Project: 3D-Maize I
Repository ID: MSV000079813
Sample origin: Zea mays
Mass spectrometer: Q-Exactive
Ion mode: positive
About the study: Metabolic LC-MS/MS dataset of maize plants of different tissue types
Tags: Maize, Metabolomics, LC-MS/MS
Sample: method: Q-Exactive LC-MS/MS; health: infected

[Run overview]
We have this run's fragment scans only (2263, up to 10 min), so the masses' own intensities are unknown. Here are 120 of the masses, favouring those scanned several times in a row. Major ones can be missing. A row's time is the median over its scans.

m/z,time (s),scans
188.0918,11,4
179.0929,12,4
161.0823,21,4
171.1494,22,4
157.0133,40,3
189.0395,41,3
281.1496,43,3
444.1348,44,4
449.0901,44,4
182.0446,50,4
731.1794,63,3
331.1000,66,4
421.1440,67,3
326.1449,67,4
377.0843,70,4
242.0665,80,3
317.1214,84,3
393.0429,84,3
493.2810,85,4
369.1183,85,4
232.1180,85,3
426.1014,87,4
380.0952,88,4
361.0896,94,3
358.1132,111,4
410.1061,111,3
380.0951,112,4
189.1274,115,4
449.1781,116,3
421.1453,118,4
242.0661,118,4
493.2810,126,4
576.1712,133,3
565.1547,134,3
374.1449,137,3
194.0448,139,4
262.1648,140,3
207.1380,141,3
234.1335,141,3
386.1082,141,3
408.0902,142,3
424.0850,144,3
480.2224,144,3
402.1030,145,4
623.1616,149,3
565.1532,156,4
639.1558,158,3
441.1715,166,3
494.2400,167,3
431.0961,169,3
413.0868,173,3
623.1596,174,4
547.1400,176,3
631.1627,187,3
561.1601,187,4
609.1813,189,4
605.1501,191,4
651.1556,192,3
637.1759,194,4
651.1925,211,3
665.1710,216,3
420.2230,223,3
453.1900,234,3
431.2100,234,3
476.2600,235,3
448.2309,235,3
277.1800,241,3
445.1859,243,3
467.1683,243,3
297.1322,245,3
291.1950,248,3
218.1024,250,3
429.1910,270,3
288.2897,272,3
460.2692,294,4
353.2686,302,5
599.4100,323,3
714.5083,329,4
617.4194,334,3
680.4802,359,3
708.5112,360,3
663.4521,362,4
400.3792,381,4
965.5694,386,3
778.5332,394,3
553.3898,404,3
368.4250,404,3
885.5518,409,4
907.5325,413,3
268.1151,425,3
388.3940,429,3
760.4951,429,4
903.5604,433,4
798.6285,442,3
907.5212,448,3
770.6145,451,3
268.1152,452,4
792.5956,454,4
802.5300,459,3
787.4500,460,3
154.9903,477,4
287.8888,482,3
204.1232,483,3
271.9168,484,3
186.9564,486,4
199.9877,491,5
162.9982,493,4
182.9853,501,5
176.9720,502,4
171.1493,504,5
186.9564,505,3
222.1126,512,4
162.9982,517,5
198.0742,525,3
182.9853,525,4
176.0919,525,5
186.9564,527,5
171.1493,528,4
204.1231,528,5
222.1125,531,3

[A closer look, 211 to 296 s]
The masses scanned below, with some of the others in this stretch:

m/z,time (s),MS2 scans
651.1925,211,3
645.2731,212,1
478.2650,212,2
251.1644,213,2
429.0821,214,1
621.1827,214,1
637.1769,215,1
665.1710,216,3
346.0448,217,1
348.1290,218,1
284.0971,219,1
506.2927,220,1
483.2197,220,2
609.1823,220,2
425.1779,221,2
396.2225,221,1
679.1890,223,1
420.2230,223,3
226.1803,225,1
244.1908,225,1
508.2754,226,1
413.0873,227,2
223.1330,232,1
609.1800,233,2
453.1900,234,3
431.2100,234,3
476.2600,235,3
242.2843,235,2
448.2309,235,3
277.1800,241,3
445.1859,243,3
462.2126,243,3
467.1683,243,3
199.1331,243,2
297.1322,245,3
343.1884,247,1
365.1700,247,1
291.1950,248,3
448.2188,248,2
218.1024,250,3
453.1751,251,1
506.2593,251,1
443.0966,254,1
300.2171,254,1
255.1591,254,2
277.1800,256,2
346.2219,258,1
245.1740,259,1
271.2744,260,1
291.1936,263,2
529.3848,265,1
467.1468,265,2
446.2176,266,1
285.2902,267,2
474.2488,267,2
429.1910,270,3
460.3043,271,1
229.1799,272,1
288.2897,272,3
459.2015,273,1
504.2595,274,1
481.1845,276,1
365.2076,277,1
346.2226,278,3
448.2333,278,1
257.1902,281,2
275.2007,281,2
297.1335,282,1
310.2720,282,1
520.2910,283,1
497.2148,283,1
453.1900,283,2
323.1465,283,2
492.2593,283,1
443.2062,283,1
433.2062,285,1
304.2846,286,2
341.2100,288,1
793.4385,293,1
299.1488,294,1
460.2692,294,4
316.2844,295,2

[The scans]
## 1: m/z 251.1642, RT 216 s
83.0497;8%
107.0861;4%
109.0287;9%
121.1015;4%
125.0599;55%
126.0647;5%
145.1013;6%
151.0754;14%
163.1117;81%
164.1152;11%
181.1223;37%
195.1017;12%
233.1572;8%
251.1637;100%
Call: The ion is C15H23O3+.
Annotated peaks:
251.1637: precursor
195.1017: C11H15O3+ loss of C4H8
181.1223: C11H17O2+ loss of C4H6O
163.1117: C11H15O+ loss of C4H8O2
151.0754: C9H11O2+
145.1013: C11H13+
125.0599: C7H9O2+
121.1015: C9H13+
109.0287: C6H5O2+
107.0861: C8H11+
83.0497: C5H7O+

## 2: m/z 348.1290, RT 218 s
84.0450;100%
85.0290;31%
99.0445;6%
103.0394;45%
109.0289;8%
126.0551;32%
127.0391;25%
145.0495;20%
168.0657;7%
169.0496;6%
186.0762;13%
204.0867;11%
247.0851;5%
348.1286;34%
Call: The ion is C14H22NO9+.
Annotated peaks:
348.1286: precursor
204.0867: C8H14NO5+
186.0762: C8H12NO4+
169.0496: C8H9O4+
168.0657: C8H10NO3+
145.0495: C6H9O4+
127.0391: C6H7O3+
126.0551: C6H8NO2+
109.0289: C6H5O2+
103.0394: C4H7O3+
99.0445: C5H7O2+
85.0290: C4H5O2+
84.0450: C4H6NO+

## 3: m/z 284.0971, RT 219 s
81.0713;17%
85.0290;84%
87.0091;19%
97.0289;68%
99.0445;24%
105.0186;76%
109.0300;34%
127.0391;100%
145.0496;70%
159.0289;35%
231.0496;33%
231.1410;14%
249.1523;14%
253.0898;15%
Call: Ion C9H18NO9+, likely [M+NH4]+ of C9H14O9; structure open.
Annotated peaks:
231.0496: C9H11O7+ loss of 2 H2O + NH3
159.0289: C6H7O5+
145.0496: C6H9O4+
127.0391: C6H7O3+
105.0186: C3H5O4+
99.0445: C5H7O2+
97.0289: C5H5O2+
85.0290: C4H5O2+
Chance of each structure for C9H14O9 [M+NH4]+:
O=C(O)CC(=O)OCC1OC(O)C(O)C(O)C1O: 38%
none of these: 62%

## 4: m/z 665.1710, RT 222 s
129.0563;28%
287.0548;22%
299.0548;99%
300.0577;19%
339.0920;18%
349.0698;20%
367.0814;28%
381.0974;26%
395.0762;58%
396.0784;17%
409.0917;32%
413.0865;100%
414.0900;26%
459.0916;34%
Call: Ion C30H33O17+, likely [M+H]+ of C30H32O17; structure open.
Annotated peaks:
459.0916: C22H19O11+
413.0865: C21H17O9+
409.0917: C22H17O8+
395.0762: C21H15O8+
381.0974: C21H17O7+
367.0814: C20H15O7+
349.0698: C20H13O6+
339.0920: C12H19O11+
299.0548: C16H11O6+
287.0548: C15H11O6+

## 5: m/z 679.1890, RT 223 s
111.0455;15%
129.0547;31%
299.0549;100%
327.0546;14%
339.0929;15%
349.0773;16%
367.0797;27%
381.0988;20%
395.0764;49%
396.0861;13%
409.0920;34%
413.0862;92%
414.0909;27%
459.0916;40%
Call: Ion C31H35O17+, likely [M+H]+ of C31H34O17; structure open.
Annotated peaks:
459.0916: C22H19O11+
413.0862: C21H17O9+
409.0920: C22H17O8+
396.0861: C21H16O8+•
395.0764: C21H15O8+
381.0988: C21H17O7+
349.0773: C13H17O11+
339.0929: C12H19O11+
299.0549: C16H11O6+
129.0547: C6H9O3+

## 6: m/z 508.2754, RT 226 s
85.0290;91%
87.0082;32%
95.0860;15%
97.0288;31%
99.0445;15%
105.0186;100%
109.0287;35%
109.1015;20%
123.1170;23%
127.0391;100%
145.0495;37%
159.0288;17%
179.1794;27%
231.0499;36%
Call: Ion C23H42NO11+, likely [M+NH4]+ of C23H38O11; structure open.
Annotated peaks:
231.0499: C9H11O7+
179.1794: C13H23+
159.0288: C6H7O5+
145.0495: C6H9O4+
127.0391: C6H7O3+
123.1170: C9H15+
109.1015: C8H13+
109.0287: C6H5O2+
105.0186: C3H5O4+
99.0445: C5H7O2+
97.0288: C5H5O2+
95.0860: C7H11+
87.0082: C3H3O3+
85.0290: C4H5O2+

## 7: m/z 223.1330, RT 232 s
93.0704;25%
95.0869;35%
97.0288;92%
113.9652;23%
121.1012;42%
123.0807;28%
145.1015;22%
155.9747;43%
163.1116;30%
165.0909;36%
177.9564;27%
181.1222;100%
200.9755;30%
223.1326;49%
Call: The ion is C13H19O3+.
Annotated peaks:
223.1326: precursor
181.1222: C11H17O2+ loss of C2H2O
165.0909: C10H13O2+ loss of C3H6O
163.1116: C11H15O+ loss of C2H4O2
145.1015: C11H13+ loss of C2H6O3
123.0807: C8H11O+
121.1012: C9H13+
97.0288: C5H5O2+
93.0704: C7H9+

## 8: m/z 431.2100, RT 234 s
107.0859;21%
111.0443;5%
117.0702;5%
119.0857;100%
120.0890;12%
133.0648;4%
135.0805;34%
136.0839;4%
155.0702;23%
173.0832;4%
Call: Low-mass fragments fit 119.0857 C9H11+, 111.0443 C6H7O2+, 107.0859 C8H11+.

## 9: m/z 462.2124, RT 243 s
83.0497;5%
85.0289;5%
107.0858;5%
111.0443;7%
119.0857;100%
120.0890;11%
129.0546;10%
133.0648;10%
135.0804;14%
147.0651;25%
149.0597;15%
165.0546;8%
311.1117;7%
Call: Ion C24H32NO8+, likely [M+NH4]+ of C24H28O8; structure open.
Annotated peaks:
311.1117: C15H19O7+
165.0546: C9H9O3+
149.0597: C9H9O2+
147.0651: C6H11O4+
135.0804: C9H11O+
133.0648: C9H9O+
129.0546: C6H9O3+
119.0857: C9H11+
111.0443: C6H7O2+
107.0858: C8H11+
85.0289: C4H5O2+
83.0497: C5H7O+

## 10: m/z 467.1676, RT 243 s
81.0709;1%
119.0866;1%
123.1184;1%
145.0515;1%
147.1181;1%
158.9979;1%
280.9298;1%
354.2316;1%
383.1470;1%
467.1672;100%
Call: Appears at about the same time as scan 9, and the two masses fit one molecule, C24H28O8, as [M+NH4]+ there and [M+Na]+ here. That would make the ion C24H28NaO8+.

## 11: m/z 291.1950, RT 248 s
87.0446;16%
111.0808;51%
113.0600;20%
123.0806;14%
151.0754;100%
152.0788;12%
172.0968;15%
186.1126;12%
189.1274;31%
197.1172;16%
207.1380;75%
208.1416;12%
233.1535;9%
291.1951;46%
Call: The ion is C18H27O3+. Another ion of the same compound would help confirm this.
Annotated peaks:
291.1951: precursor
233.1535: C15H21O2+ loss of C3H6O
207.1380: C13H19O2+ loss of C5H8O
197.1172: C11H17O3+ loss of C7H10
189.1274: C13H17O+
151.0754: C9H11O2+
123.0806: C8H11O+
113.0600: C6H9O2+
111.0808: C7H11O+
87.0446: C4H7O2+

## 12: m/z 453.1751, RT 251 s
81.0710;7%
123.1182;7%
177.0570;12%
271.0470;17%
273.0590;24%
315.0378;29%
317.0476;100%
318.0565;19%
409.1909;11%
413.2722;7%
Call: Tentative composition C20H30NaO10+. Another ion of the same compound would help confirm this.
Annotated peaks:
317.0476: C10H14NaO10+
273.0590: C9H14NaO8+

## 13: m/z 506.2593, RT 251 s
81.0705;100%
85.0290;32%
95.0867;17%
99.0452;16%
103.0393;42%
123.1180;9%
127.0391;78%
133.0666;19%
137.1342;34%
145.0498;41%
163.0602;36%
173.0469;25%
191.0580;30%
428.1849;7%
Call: The ion is C23H40NO11+.
Annotated peaks:
191.0580: C10H9NO3+•
173.0469: C10H7NO2+•
163.0602: C6H11O5+
145.0498: C6H9O4+
127.0391: C6H7O3+
103.0393: C4H7O3+
85.0290: C4H5O2+
81.0705: C6H9+

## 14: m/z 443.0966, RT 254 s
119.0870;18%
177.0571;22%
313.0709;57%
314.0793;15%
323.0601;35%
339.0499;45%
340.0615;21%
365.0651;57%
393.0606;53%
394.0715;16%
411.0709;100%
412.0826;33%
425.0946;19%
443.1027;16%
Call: Ion C22H19O10+, likely [M+H]+ of C22H18O10; structure open.
Annotated peaks:
443.1027: precursor
411.0709: C21H15O9+ loss of CH4O
393.0606: C21H13O8+
365.0651: C20H13O7+ loss of C2H6O3
339.0499: C18H11O7+
314.0793: C17H14O6+•
313.0709: C17H13O6+

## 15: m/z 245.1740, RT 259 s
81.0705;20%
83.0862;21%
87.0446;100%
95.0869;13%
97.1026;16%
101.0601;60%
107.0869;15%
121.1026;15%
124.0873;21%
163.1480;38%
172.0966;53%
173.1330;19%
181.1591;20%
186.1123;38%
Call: The ion is C13H25O4+. Another ion of the same compound would help confirm this.
Annotated peaks:
181.1591: C12H21O+ loss of CH2O2 + H2O
173.1330: C13H17+
163.1480: C12H19+
101.0601: C5H9O2+
87.0446: C4H7O2+
83.0862: C6H11+
81.0705: C6H9+

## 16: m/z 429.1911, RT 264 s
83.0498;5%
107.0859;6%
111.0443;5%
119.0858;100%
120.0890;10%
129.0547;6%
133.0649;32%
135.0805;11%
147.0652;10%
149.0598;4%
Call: The ion is C24H29O7+.
Annotated peaks:
149.0598: C9H9O2+
147.0652: C6H11O4+
135.0805: C9H11O+
133.0649: C9H9O+
129.0547: C6H9O3+
119.0858: C9H11+
111.0443: C6H7O2+
107.0859: C8H11+
83.0498: C5H7O+

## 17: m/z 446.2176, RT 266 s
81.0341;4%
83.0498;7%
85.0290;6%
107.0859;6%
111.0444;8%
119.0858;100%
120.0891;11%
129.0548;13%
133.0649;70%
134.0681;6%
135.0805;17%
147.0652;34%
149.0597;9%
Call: Tentative composition C24H32NO7+. Another ion of the same compound would help confirm this.
Annotated peaks:
149.0597: C9H9O2+
147.0652: C6H11O4+
135.0805: C9H11O+
133.0649: C9H9O+
129.0548: C6H9O3+
119.0858: C9H11+
111.0444: C6H7O2+
107.0859: C8H11+
85.0290: C4H5O2+
83.0498: C5H7O+
81.0341: C5H5O+

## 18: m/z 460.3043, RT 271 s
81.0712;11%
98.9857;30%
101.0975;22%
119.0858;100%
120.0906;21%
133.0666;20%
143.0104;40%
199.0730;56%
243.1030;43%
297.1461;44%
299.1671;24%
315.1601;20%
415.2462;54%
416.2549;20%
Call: Precursor loses C2H7N to 415.2462. Low-mass fragments fit 119.0858 C9H11+.

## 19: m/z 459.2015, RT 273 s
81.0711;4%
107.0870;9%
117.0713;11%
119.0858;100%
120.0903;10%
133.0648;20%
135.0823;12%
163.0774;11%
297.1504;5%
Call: The ion is C25H31O8+.
Annotated peaks:
297.1504: C19H21O3+
133.0648: C9H9O+
119.0858: C9H11+

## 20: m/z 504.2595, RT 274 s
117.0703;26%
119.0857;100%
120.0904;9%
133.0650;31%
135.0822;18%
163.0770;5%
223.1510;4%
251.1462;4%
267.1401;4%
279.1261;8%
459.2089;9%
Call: Low-mass fragments fit 119.0857 C9H11+, 117.0703 C9H9+.

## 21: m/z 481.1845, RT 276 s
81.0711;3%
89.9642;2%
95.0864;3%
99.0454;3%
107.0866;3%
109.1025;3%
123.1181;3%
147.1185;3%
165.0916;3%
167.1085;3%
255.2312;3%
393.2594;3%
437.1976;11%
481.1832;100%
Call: Tentative composition C25H30NaO8+. Another ion of the same compound would help confirm this.

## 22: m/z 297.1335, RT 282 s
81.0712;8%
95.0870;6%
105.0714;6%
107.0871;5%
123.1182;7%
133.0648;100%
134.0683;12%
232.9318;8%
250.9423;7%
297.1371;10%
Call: Ion C15H21O6+, likely [M+H]+ of C15H20O6; structure open.
Annotated peaks:
297.1371: precursor
133.0648: C9H9O+

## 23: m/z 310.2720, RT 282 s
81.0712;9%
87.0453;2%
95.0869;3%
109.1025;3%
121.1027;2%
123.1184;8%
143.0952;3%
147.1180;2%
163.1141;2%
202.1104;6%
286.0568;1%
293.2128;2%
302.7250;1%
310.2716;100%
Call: Tentative composition C17H37NNaO2+. Another ion of the same compound would help confirm this.

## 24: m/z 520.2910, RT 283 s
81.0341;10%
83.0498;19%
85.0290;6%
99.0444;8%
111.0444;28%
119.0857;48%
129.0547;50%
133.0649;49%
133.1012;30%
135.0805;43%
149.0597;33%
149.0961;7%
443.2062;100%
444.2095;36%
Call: Ion C28H42NO8+, likely [M+NH4]+ of C28H38O8; structure open.
Annotated peaks:
443.2062: C25H31O7+
149.0961: C10H13O+
149.0597: C9H9O2+
135.0805: C9H11O+
133.1012: C10H13+
133.0649: C9H9O+
129.0547: C6H9O3+
119.0857: C9H11+
111.0444: C6H7O2+
99.0444: C5H7O2+
85.0290: C4H5O2+
83.0498: C5H7O+
81.0341: C5H5O+

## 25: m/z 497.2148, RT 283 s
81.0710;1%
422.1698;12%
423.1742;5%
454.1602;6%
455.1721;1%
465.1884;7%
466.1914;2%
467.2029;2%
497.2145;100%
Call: Ion C26H34NaO8+, likely [M+Na]+ of C26H34O8; structure open.
Annotated peaks:
497.2145: precursor
467.2029: C25H32NaO7+ loss of CH2O
465.1884: C25H30NaO7+ loss of CH4O
454.1602: C23H27NaO8+•
422.1698: C23H27NaO6+•

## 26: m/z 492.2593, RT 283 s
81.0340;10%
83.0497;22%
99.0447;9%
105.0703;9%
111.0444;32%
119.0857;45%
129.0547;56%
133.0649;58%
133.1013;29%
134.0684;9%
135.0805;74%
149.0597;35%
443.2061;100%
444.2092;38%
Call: Appears at about the same time as scan 25, and together they fit one molecule, C26H34O8, as [M+Na]+ there and [M+NH4]+ here. The ion is then C26H38NO8+.
Annotated peaks:
443.2061: C25H31O7+
149.0597: C9H9O2+
135.0805: C9H11O+
133.1013: C10H13+
133.0649: C9H9O+
129.0547: C6H9O3+
119.0857: C9H11+
111.0444: C6H7O2+
105.0703: C8H9+
99.0447: C5H7O2+
83.0497: C5H7O+
81.0340: C5H5O+

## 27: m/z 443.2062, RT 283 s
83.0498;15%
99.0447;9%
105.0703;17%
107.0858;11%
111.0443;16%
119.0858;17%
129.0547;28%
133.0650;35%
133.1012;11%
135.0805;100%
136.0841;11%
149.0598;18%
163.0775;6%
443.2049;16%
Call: Tentative composition C25H31O7+.
Annotated peaks:
443.2049: precursor
149.0598: C9H9O2+
135.0805: C9H11O+
133.1012: C10H13+
133.0650: C9H9O+
129.0547: C6H9O3+
119.0858: C9H11+
111.0443: C6H7O2+
107.0858: C8H11+
105.0703: C8H9+
99.0447: C5H7O2+
83.0498: C5H7O+

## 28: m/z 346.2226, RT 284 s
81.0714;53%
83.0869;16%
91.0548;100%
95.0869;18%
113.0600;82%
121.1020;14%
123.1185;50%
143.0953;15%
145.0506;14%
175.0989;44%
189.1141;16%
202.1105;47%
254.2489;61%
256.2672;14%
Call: Tentative composition C17H32NO6+.
Annotated peaks:
175.0989: C11H13NO+•
145.0506: C6H9O4+
121.1020: C9H13+
113.0600: C6H9O2+
91.0548: C7H7+

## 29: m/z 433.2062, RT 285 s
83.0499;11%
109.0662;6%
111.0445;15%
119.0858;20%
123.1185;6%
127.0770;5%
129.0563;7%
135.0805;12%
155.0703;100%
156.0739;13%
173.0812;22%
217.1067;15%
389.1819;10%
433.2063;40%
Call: Tentatively 1,4,7,14,17,20-hexaoxacyclohexacosane-8,13,21,26-tetrone, O=C1CCCCC(=O)OCCOCCOC(=O)CCCCC(=O)OCCOCCO1 (C20H32O10, [M+H]+). Class: Carboxylic acids and derivatives.
Annotated peaks:
433.2063: precursor
389.1819: C18H29O9+ loss of C2H4O
217.1067: C10H17O5+
173.0812: C8H13O4+
155.0703: C8H11O3+
135.0805: C9H11O+
119.0858: C9H11+
111.0445: C6H7O2+
83.0499: C5H7O+
Chance of each structure for C20H32O10 [M+H]+:
1,4,7,14,17,20-hexaoxacyclohexacosane-8,13,21,26-tetrone, O=C1CCCCC(=O)OCCOCCOC(=O)CCCCC(=O)OCCOCCO1: 63%
none of these: 37%

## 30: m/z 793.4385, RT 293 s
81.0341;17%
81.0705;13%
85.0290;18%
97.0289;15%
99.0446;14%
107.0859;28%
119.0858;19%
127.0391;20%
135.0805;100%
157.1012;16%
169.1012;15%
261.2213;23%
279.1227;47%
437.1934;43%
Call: Low-mass fragments fit 169.1012 C13H13+, 157.1012 C12H13+, 135.0805 C9H11O+, 127.0391 C6H7O3+, 119.0858 C9H11+, 107.0859 C8H11+, 99.0446 C5H7O2+, 97.0289 C5H5O2+, 85.0290 C4H5O2+, 81.0705 C6H9+, 81.0341 C5H5O+.

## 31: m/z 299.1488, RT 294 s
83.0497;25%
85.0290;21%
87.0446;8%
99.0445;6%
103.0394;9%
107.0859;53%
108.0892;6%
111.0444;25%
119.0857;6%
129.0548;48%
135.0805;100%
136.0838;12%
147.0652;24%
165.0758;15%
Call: Ion C15H23O6+, likely [M+H]+ of C15H22O6; structure open.
Annotated peaks:
165.0758: C6H13O5+
147.0652: C6H11O4+
135.0805: C9H11O+
129.0548: C6H9O3+
119.0857: C9H11+
111.0444: C6H7O2+
107.0859: C8H11+
103.0394: C4H7O3+
99.0445: C5H7O2+
87.0446: C4H7O2+
85.0290: C4H5O2+
83.0497: C5H7O+
Chance of each structure for C15H22O6 [M+H]+:
Cc1ccc(C2OCC(O)C(C(O)C(O)CO)O2)cc1C: 14%
Cc1ccc(C2OC(CO)C(O)C(C(O)CO)O2)cc1C: 11%
Cc1ccc(C2OCC(O)C(C(O)C(O)CO)O2)c(C)c1: 5%
none of these: 70%

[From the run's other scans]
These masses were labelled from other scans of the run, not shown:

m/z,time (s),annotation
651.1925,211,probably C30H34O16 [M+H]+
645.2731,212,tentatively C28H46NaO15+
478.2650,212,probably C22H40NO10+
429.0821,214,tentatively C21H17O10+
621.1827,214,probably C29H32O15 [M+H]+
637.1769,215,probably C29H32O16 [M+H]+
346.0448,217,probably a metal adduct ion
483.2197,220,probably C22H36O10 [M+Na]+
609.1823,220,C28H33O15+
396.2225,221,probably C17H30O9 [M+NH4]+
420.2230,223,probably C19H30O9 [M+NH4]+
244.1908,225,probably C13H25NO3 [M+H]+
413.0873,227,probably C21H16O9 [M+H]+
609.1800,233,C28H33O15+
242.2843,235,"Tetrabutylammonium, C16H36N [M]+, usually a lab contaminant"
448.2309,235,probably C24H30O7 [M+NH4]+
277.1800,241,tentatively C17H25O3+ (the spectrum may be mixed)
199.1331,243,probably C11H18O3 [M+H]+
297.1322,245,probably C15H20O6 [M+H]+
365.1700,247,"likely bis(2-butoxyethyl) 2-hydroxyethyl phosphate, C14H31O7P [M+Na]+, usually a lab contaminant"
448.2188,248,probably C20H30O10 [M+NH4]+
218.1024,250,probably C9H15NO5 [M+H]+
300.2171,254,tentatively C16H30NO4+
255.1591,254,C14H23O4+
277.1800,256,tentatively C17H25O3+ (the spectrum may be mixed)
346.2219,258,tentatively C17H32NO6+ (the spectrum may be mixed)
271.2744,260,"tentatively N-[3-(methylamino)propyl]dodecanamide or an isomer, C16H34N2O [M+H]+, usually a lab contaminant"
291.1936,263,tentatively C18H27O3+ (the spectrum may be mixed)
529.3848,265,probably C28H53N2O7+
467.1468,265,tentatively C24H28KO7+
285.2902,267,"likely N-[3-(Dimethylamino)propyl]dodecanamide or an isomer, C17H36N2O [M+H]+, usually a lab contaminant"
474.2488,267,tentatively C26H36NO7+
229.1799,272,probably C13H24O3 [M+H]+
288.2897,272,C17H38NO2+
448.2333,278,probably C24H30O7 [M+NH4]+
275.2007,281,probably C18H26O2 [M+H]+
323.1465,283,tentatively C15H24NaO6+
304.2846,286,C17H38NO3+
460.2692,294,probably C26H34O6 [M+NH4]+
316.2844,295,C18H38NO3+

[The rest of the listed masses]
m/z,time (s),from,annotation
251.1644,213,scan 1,C15H23O3+
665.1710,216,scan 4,probably C30H32O17 [M+H]+
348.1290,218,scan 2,C14H22NO9+
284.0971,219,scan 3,probably C9H14O9 [M+NH4]+
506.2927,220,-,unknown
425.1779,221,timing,probably [M+Na]+ of the molecule that gives 420.2230 (C19H30O9)
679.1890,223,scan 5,probably C31H34O17 [M+H]+
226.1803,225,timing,probably [M+H-H2O]+ of the molecule that gives 244.1908 (C13H25NO3)
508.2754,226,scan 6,probably C23H38O11 [M+NH4]+
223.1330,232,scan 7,C13H19O3+
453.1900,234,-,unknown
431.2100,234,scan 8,unknown
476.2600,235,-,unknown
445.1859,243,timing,probably [M+H]+ of the molecule that gives 462.2126 (C24H28O8)
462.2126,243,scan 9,probably C24H28O8 [M+NH4]+
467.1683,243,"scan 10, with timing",probably [M+Na]+ of the molecule that gives 462.2126 (C24H28O8)
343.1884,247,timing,"probably [M+H]+ of the molecule that gives 365.1700 (likely bis(2-butoxyethyl) 2-hydroxyethyl phosphate), usually a lab contaminant"
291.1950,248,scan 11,probably C18H27O3+
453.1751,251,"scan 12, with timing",probably [M+Na]+ of the molecule that gives 448.2188 (C20H30O10)
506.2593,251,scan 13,C23H40NO11+
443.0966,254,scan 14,probably C22H18O10 [M+H]+
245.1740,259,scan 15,probably C13H25O4+
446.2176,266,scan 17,tentatively C24H32NO7+
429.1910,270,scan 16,C24H29O7+
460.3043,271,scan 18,unknown
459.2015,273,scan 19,C25H31O8+
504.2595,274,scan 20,unknown
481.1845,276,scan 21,tentatively C25H30NaO8+
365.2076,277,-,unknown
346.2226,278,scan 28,tentatively C17H32NO6+
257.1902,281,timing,probably [M+H-H2O]+ of the molecule that gives 275.2007 (C18H26O2)
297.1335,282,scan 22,probably C15H20O6 [M+H]+
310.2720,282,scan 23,tentatively C17H37NNaO2+
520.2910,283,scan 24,probably C28H38O8 [M+NH4]+
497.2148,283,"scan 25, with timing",probably [M+Na]+ of the molecule that gives 492.2593 (C26H34O8)
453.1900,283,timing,probably [M+Na]+ of the molecule that gives 448.2333 (C24H30O7)
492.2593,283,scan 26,probably C26H34O8 [M+NH4]+
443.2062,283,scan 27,tentatively C25H31O7+
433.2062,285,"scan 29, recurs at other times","tentatively 1,4,7,14,17,20-hexaoxacyclohexacosane-8,13,21,26-tetrone, C20H32O10 [M+H]+, usually a lab contaminant (perhaps background, or a peak's tail)"
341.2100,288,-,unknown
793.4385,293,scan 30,unknown
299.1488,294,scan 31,probably C15H22O6 [M+H]+

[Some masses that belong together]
- At 223 s, 2 masses probably come from one molecule, C19H30O9: 420.2230 [M+NH4]+ and 425.1779 [M+Na]+.
- At 225 s, 2 masses probably come from one molecule, C13H25NO3: 244.1908 [M+H]+ and 226.1803 [M+H-H2O]+.
- At 243 s, 3 masses probably come from one molecule, C24H28O8: 462.2126 [M+NH4]+, 445.1859 [M+H]+ and 467.1683 [M+Na]+.
- At 247 s, 2 masses probably come from one molecule, likely bis(2-butoxyethyl) 2-hydroxyethyl phosphate (C14H31O7P), usually a lab contaminant: 365.1700 [M+Na]+ and 343.1884 [M+H]+.
- At 248 s, 2 masses probably come from one molecule, C20H30O10: 448.2188 [M+NH4]+ and 453.1751 [M+Na]+.
- At 278 s, 2 masses probably come from one molecule, C24H30O7: 448.2333 [M+NH4]+ and 453.1900 [M+Na]+.
- At 281 s, 2 masses probably come from one molecule, C18H26O2: 275.2007 [M+H]+ and 257.1902 [M+H-H2O]+.
- At 283 s, 2 masses probably come from one molecule, C26H34O8: 492.2593 [M+NH4]+ and 497.2148 [M+Na]+.